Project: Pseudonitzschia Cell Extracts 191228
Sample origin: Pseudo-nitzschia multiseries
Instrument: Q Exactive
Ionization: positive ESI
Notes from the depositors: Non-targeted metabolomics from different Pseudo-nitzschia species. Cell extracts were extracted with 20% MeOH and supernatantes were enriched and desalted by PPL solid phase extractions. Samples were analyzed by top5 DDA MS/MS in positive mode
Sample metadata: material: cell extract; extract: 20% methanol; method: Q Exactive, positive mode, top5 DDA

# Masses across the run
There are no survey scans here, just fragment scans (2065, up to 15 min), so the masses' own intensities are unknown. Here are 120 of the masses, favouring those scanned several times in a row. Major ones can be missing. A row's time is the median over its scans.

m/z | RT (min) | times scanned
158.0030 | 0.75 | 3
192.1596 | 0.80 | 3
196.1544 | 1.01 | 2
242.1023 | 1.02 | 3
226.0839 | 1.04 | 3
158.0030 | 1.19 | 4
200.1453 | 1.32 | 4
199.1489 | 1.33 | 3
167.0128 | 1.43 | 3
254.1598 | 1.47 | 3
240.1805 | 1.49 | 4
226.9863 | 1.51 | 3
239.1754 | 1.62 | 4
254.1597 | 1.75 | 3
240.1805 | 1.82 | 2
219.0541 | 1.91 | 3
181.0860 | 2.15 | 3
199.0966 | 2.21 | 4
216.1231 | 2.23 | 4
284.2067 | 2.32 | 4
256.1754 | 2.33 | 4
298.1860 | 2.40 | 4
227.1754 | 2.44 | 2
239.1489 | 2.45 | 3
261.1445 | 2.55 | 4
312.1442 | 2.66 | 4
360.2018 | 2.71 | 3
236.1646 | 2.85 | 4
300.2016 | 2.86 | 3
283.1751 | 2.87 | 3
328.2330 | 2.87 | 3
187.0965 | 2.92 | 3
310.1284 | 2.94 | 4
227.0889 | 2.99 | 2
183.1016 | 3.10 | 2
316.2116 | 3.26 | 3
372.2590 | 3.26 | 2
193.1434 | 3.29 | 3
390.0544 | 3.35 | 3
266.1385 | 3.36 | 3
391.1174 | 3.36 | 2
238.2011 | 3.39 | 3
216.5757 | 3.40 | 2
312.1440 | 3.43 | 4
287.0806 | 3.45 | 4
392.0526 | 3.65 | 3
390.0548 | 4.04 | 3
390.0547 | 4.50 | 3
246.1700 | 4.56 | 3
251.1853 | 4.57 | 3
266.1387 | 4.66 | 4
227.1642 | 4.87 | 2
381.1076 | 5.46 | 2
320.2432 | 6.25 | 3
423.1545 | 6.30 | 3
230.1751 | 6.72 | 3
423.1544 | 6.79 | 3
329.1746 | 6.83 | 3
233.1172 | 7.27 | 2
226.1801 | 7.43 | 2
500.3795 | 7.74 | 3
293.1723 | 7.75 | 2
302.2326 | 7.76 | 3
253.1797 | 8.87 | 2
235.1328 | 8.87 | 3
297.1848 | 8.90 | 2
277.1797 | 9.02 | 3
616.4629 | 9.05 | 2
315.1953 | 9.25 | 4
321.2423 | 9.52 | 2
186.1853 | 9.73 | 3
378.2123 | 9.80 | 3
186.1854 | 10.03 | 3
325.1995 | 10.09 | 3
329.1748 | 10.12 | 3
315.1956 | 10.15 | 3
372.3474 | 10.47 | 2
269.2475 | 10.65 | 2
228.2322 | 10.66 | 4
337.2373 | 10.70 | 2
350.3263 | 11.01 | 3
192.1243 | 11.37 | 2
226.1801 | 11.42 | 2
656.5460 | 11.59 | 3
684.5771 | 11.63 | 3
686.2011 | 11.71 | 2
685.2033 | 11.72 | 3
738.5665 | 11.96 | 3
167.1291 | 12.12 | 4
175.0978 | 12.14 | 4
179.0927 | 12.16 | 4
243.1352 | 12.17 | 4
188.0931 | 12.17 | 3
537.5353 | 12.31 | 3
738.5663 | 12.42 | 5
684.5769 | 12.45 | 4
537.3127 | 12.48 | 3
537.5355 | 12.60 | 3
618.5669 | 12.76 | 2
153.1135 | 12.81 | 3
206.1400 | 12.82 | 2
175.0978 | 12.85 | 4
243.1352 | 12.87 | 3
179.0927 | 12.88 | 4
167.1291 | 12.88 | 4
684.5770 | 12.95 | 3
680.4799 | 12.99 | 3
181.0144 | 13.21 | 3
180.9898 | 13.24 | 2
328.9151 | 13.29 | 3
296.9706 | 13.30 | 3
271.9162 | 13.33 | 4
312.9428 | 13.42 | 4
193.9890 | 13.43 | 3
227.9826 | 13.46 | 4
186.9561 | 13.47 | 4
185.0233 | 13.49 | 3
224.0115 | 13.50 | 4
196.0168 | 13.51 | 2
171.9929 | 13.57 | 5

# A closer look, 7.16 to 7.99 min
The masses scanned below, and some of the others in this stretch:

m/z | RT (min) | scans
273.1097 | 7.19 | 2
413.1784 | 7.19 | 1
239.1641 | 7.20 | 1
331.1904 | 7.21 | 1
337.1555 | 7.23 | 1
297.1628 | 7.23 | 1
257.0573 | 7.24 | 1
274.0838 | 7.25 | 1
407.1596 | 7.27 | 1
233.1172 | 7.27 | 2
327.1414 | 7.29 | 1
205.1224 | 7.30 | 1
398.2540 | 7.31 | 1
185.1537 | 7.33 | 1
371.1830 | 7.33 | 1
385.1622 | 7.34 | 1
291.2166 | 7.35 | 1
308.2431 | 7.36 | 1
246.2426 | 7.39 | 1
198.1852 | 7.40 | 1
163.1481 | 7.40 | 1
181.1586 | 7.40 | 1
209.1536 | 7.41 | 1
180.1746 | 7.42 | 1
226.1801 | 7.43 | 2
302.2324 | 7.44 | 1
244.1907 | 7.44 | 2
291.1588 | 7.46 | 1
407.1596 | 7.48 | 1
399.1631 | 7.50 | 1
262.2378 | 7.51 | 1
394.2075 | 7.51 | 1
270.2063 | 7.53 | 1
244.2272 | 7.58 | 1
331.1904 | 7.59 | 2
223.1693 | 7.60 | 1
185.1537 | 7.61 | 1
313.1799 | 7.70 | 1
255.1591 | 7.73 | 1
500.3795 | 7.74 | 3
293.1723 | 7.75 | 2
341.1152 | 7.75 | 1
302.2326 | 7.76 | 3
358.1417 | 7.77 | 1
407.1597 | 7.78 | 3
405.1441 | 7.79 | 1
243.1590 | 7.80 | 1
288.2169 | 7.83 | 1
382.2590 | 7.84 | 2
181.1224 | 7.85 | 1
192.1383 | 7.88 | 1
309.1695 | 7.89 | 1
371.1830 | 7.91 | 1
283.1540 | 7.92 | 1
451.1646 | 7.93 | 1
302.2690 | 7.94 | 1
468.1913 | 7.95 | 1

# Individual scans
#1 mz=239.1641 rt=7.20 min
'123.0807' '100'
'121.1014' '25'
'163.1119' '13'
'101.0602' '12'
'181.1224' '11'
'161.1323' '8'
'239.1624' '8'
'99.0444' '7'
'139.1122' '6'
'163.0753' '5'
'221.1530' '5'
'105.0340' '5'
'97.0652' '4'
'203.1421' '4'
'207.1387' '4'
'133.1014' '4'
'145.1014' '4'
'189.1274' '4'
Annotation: Assigned product ions: 123.0807 C8H11O+, 121.1014 C9H13+. Composition C14H23O3+; not identified further. Confidence 0.97.

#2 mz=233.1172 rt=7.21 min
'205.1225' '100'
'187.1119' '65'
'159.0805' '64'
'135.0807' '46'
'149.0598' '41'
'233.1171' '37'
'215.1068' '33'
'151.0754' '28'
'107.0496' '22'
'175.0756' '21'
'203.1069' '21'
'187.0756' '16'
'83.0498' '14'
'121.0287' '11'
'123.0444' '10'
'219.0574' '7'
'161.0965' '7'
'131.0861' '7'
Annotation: Peaks explained: 205.1225 C13H17O2+, 187.1119 C13H15O+. Composition C14H17O3+; not identified further. Confidence 1.00.
Candidates for C14H18O4 [M+H-H2O]+, with the chance of each:
- 2-(4-ethoxyphenyl)oxane-3-carboxylic acid, CCOc1ccc(C2OCCCC2C(=O)O)cc1 13%
- other 87%

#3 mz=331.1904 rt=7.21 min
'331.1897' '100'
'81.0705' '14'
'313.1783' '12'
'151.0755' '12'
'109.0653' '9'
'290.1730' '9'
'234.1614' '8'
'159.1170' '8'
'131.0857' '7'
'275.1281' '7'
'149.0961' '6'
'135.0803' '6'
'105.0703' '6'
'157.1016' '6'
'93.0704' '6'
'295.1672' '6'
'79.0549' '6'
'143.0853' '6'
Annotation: Peaks explained: 275.1281 C16H19O4+, 159.1170 C12H15+, 151.0755 C9H11O2+, 131.0857 C10H11+, 109.0653 C7H9O+, 81.0705 C6H9+. Composition C20H27O4+; not identified further. Confidence 0.99.

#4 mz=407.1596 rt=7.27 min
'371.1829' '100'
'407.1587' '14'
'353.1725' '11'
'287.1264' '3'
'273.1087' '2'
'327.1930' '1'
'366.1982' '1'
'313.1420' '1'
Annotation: C20H29ClNaO5+; most likely C20H29ClO5 as [M+Na]+. No structure assigned. Confidence 0.98.

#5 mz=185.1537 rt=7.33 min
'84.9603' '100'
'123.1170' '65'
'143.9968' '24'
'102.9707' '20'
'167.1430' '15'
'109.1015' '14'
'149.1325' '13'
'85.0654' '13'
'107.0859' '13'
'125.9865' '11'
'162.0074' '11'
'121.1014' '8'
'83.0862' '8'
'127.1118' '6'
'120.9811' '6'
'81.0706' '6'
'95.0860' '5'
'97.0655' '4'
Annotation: Precursor loses H2O to 167.1430, 2 H2O to 149.1325. Assigned ions: 167.1430 C11H19O+, 149.1325 C11H17+, 123.1170 C9H15+, 109.1015 C8H13+. C11H21O2+; most likely C11H20O2 as [M+H]+. No structure assigned. Much of the strong signal is not assigned to this ion.

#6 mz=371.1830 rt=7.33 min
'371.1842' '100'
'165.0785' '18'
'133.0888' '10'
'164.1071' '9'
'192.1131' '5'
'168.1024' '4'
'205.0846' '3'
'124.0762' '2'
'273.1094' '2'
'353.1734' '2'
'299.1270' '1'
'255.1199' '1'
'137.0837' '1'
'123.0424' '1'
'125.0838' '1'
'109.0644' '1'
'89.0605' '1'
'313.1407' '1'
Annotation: Best ion formula, uncertain: C20H28NaO5+. A better scan would help confirm this.

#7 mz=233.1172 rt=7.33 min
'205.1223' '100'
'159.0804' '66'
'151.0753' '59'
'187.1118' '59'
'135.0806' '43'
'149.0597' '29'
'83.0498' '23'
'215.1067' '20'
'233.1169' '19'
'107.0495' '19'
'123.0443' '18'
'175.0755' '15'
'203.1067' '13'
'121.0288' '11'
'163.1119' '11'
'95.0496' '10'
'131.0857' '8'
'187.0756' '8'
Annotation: Assigned ions: 205.1223 C13H17O2+, 159.0804 C11H11O+. Composition C14H17O3+; not identified further. Confidence 1.00.
Candidates for C14H18O4 [M+H-H2O]+, with the chance of each:
- 2-(4-ethoxyphenyl)oxane-3-carboxylic acid, CCOc1ccc(C2OCCCC2C(=O)O)cc1 13%
- other 87%

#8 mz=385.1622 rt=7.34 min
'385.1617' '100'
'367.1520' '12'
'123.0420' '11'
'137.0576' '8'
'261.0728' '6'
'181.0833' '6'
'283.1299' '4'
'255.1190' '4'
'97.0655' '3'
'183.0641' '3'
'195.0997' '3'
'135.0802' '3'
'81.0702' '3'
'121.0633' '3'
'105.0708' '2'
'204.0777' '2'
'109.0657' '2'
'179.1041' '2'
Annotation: Precursor loses H2O to 367.1520. Fragments: 367.1520 C20H24NaO5+, 137.0576 C6H10NaO2+, 123.0420 C5H8NaO2+. C20H26NaO6+; most likely C20H26O6 as [M+Na]+. No structure assigned. Confidence 0.79.
Candidates for C20H26O6 [M+Na]+, with the chance of each:
- Pestaphilone I, CC(=CC(C)(O)C1=CC2=CC(=O)C(C)(O)C(O)C2=CO1)C1OCCC1C 9%
- Enmein, C=C1C(=O)C23CC1CCC2C12COC(O)C1C(C)(C)C(O)CC2OC3=O 5%
- C=C(C)C1CCC2=CC3(CC(C)(O)CC(=O)C(O3)C(C)C(=O)C1)OC2=O 5%
- other 81%

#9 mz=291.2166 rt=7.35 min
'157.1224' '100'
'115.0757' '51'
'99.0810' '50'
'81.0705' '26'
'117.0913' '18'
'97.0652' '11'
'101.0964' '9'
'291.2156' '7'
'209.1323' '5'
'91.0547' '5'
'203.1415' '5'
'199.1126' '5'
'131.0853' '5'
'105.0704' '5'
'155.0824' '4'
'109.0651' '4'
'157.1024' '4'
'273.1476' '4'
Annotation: Assigned ions: 157.1224 C9H17O2+, 115.0757 C6H11O2+. C15H31O5+; most likely C15H30O5 as [M+H]+. No structure assigned. Confidence 0.82.

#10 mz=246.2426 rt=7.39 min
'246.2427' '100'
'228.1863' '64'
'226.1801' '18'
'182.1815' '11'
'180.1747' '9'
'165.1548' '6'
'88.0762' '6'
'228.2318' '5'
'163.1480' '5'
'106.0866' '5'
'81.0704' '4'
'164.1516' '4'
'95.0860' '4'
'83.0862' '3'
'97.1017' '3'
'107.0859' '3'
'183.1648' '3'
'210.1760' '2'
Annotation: Best ion formula, uncertain: C14H32NO2+. The call may need more than this one scan.

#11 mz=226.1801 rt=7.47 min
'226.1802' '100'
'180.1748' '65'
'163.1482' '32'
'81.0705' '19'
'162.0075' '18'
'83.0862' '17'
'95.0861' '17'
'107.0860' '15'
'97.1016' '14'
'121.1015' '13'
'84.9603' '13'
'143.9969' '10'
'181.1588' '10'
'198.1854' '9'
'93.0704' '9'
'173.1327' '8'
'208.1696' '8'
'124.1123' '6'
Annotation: Assigned ions: 180.1748 C12H22N+, 163.1482 C12H19+. Composition C13H24NO2+; not identified further. Confidence 1.00.

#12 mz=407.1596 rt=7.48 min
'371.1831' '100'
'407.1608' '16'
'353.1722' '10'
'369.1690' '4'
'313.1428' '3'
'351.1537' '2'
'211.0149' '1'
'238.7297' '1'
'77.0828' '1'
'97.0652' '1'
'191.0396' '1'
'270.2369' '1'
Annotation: C20H29ClNaO5+; most likely C20H29ClO5 as [M+Na]+. No structure assigned. Confidence 0.96.

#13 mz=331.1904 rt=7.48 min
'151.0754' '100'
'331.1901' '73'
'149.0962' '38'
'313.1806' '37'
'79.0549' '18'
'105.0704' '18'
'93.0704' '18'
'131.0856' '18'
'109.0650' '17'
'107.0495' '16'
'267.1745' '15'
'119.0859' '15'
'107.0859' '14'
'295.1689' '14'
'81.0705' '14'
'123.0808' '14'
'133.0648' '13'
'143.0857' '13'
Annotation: Fragment formulas: 313.1806 C20H25O3+, 151.0754 C9H11O2+, 149.0962 C10H13O+, 79.0549 C6H7+. Composition C20H27O4+; not identified further. Confidence 1.00.

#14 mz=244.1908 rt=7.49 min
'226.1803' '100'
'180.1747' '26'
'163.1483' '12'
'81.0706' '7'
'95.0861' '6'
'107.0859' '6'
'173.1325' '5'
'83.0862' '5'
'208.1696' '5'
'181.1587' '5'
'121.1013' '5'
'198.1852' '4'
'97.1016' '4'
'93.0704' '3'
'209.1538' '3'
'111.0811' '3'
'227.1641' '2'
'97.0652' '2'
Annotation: Assigned product ions: 226.1803 C13H24NO2+, 180.1747 C12H22N+, 163.1483 C12H19+, 107.0859 C8H11+, 95.0861 C7H11+, 81.0706 C6H9+. C13H26NO3+; most likely C13H25NO3 as [M+H]+. No structure assigned. Confidence 0.99. Likely class: Fatty Acyls.
Candidates for C13H25NO3 [M+H]+, with the chance of each:
- 13-amino-13-oxotridecanoic acid, NC(=O)CCCCCCCCCCCC(=O)O (in silico) 21%
- other 79%

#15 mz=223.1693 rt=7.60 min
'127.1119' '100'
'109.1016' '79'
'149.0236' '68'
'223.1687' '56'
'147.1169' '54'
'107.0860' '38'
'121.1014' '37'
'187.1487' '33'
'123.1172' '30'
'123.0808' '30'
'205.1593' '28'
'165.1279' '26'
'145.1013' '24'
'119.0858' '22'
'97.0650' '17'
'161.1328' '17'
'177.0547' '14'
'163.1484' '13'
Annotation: Precursor loses H2O to 205.1593, 2 H2O to 187.1487, C2H4O2 to 163.1484. Assigned ions: 127.1119 C8H15O+, 109.1016 C8H13+. C14H23O2+; most likely C14H22O2 as [M+H]+. No structure assigned. Confidence 0.74.

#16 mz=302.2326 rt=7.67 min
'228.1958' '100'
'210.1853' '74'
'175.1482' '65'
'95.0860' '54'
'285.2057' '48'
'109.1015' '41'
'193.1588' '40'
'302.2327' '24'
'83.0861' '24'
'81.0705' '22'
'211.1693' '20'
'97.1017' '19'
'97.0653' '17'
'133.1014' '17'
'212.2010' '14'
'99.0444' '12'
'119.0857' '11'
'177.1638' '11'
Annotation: Fragments: 228.1958 C13H26NO2+, 210.1853 C13H24NO+, 193.1588 C13H21O+, 175.1482 C13H19+, 109.1015 C8H13+, 95.0860 C7H11+. Best ion formula, uncertain: C16H32NO4+. Confidence 0.82.

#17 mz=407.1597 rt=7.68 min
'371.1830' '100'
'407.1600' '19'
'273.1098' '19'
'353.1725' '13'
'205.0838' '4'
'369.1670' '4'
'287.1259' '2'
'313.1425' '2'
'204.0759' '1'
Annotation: Peaks explained: 371.1830 C20H28NaO5+, 273.1098 C14H18NaO4+. C20H29ClNaO5+; most likely C20H29ClO5 as [M+Na]+. No structure assigned. Confidence 0.98.

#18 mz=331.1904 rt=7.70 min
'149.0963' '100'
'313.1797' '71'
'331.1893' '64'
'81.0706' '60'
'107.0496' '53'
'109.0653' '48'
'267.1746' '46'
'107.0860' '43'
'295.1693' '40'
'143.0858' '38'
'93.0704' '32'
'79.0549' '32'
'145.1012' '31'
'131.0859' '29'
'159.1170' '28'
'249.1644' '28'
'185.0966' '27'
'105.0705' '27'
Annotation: Fragments: 313.1797 C20H25O3+, 149.0963 C10H13O+. Composition C20H27O4+; not identified further. Confidence 1.00.

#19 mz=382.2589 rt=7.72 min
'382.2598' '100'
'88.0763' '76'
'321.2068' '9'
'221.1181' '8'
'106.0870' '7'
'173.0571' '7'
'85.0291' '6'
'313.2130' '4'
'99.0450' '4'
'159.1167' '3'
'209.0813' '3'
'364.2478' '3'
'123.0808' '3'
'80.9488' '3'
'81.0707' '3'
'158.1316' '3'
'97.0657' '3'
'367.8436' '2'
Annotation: Assigned ions: 321.2068 C19H29O4+, 221.1181 C13H17O3+, 88.0763 C4H10NO+. C21H36NO5+; most likely C21H35NO5 as [M+H]+. No structure assigned. Confidence 0.90.

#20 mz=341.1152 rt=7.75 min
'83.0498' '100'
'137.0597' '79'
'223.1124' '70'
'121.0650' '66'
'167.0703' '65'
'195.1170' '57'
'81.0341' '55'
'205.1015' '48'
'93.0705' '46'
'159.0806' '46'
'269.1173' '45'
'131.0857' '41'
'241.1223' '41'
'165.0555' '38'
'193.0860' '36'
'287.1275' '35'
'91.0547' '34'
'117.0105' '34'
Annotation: Candidate ion formulas, none certain: C17H22ClO5+, score 0.51. Top candidate: [M+H]+ of C17H21ClO5. Assuming C17H22ClO5+: fragments: 223.1124 C16H15O+, 137.0597 C8H9O2+, 121.0650 C8H9O+, 83.0498 C5H7O+. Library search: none.

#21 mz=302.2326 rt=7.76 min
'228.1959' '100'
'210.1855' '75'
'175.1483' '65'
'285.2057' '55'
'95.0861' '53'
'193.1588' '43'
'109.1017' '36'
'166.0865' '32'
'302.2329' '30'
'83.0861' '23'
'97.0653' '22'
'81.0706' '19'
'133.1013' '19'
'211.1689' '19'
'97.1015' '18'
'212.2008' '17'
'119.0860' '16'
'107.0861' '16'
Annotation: Assigned product ions: 228.1959 C13H26NO2+, 210.1855 C13H24NO+, 175.1483 C13H19+, 95.0861 C7H11+. Composition C16H32NO4+; not identified further. Confidence 0.93.

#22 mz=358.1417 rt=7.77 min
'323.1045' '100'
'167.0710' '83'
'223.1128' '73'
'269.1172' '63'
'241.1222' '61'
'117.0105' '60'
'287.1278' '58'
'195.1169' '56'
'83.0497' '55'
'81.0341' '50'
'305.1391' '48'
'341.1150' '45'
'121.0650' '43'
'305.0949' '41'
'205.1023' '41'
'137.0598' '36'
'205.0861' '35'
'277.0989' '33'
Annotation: Precursor loses NH3 to 341.1150, H2O + NH3 to 323.1045. Candidate ion formulas, none certain: C16H25NO6P+, score 0.67. Assuming C16H25NO6P+: assigned product ions: 323.1045 C16H20O5P+, 195.1169 C15H15+, 167.0710 C9H11O3+. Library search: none.

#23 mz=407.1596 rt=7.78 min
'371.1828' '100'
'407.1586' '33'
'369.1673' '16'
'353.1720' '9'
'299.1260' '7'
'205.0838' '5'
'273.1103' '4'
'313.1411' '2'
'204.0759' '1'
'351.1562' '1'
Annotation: Precursor loses HCl to 371.1828. Fragment formulas: 299.1260 C16H20NaO4+, 273.1103 C14H18NaO4+, 205.0838 C10H14NaO3+. C20H29ClNaO5+; most likely C20H29ClO5 as [M+Na]+. No structure assigned.

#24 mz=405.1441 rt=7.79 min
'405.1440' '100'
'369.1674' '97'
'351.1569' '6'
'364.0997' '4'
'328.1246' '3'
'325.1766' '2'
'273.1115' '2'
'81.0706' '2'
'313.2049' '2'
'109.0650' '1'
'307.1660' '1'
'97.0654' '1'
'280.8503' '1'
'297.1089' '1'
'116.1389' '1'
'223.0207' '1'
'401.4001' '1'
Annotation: Precursor loses HCl to 369.1674. Best ion formula, uncertain: C20H27ClNaO5+. Confidence 0.82.

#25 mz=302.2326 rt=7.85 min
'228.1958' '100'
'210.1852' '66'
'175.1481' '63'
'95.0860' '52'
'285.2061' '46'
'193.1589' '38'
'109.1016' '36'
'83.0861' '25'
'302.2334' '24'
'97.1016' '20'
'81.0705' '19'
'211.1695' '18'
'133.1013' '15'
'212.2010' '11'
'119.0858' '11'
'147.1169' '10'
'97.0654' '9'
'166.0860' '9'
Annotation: Peaks explained: 228.1958 C13H26NO2+, 210.1852 C13H24NO+. Composition C16H32NO4+; not identified further. Confidence 0.93.

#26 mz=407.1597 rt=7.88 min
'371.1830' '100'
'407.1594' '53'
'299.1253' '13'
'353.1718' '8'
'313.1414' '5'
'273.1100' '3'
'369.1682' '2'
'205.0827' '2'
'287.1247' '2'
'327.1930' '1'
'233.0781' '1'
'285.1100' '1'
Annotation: Fragment formulas: 371.1830 C20H28NaO5+, 313.1414 C17H22NaO4+, 299.1253 C16H20NaO4+. C20H29ClNaO5+; most likely C20H29ClO5 as [M+Na]+. No structure assigned. Confidence 0.98.

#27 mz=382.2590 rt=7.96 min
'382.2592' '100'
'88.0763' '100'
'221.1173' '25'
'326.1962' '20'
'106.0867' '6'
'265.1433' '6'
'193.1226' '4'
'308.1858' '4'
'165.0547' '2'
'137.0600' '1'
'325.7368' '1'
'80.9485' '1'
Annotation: Assigned product ions: 326.1962 C17H28NO5+, 221.1173 C13H17O3+, 106.0867 C4H12NO2+, 88.0763 C4H10NO+. C21H36NO5+; most likely C21H35NO5 as [M+H]+. No structure assigned. Confidence 0.92.

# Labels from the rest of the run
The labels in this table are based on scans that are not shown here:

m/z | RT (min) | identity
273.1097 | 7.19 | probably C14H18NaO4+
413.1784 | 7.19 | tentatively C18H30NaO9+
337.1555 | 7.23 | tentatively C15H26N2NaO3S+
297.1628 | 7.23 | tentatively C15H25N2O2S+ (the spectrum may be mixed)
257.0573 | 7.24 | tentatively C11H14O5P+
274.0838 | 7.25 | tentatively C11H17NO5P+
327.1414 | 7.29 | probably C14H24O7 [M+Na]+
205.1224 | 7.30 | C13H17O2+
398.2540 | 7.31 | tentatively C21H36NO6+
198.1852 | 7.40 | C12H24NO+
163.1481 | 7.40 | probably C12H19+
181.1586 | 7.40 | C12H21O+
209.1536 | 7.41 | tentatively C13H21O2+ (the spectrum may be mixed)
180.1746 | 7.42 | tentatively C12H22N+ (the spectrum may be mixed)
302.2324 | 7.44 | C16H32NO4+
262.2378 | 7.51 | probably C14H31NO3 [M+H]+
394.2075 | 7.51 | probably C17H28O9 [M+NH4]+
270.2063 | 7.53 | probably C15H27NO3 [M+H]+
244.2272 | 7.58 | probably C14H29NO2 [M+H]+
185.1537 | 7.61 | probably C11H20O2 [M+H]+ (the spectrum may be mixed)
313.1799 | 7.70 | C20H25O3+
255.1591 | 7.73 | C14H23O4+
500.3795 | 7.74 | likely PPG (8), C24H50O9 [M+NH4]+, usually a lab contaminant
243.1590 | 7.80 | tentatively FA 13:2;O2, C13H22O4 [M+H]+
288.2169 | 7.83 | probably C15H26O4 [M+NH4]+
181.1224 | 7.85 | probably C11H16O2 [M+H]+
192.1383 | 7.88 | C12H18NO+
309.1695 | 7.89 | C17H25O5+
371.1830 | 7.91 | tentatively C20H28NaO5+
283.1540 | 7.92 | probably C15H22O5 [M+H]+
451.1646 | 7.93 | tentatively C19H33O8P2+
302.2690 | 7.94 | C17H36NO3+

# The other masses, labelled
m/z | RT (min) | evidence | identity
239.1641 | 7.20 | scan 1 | C14H23O3+
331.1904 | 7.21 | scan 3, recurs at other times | C20H27O4+ (perhaps background, or a peak's tail)
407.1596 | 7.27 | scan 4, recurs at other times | probably C20H29ClO5 [M+Na]+ (perhaps background, or a peak's tail)
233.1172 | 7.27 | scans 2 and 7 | C14H17O3+
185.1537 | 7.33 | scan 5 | probably C11H20O2 [M+H]+ (the spectrum may be mixed)
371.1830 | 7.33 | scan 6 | tentatively C20H28NaO5+
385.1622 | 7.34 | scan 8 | probably C20H26O6 [M+Na]+
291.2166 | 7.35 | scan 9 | probably C15H30O5 [M+H]+
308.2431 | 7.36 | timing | probably [M+NH4]+ of the molecule that gives 291.2166 (C15H30O5)
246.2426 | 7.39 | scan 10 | tentatively C14H32NO2+
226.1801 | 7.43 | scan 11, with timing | probably [M+H-H2O]+ of the molecule that gives 244.1907 (C13H25NO3)
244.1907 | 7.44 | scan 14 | probably C13H25NO3 [M+H]+
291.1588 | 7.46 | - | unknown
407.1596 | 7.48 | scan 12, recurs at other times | probably C20H29ClO5 [M+Na]+ (perhaps background, or a peak's tail)
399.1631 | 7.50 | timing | probably [M+Na]+ of the molecule that gives 394.2075 (C17H28O9)
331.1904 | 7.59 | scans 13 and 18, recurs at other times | C20H27O4+ (perhaps background, or a peak's tail)
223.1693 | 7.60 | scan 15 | probably C14H22O2 [M+H]+
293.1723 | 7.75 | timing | probably [M+Na]+ of the molecule that gives 288.2169 (C15H26O4)
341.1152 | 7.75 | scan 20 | unknown
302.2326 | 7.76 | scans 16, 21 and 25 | tentatively C16H32NO4+
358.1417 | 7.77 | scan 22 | unknown
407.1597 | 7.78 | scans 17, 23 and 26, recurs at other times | probably C20H29ClO5 [M+Na]+ (perhaps background, or a peak's tail)
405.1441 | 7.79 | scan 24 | tentatively C20H27ClNaO5+
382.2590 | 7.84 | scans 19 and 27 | probably C21H35NO5 [M+H]+
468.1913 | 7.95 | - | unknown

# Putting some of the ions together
- At 7.35 min, 2 masses probably come from one molecule, C15H30O5: 291.2166 [M+H]+ and 308.2431 [M+NH4]+.
- At 7.44 min, 2 masses probably come from one molecule, C13H25NO3: 244.1907 [M+H]+ and 226.1801 [M+H-H2O]+.
- At 7.51 min, 2 masses probably come from one molecule, C17H28O9: 394.2075 [M+NH4]+ and 399.1631 [M+Na]+.
- At 7.83 min, 2 masses probably come from one molecule, C15H26O4: 288.2169 [M+NH4]+ and 293.1723 [M+Na]+.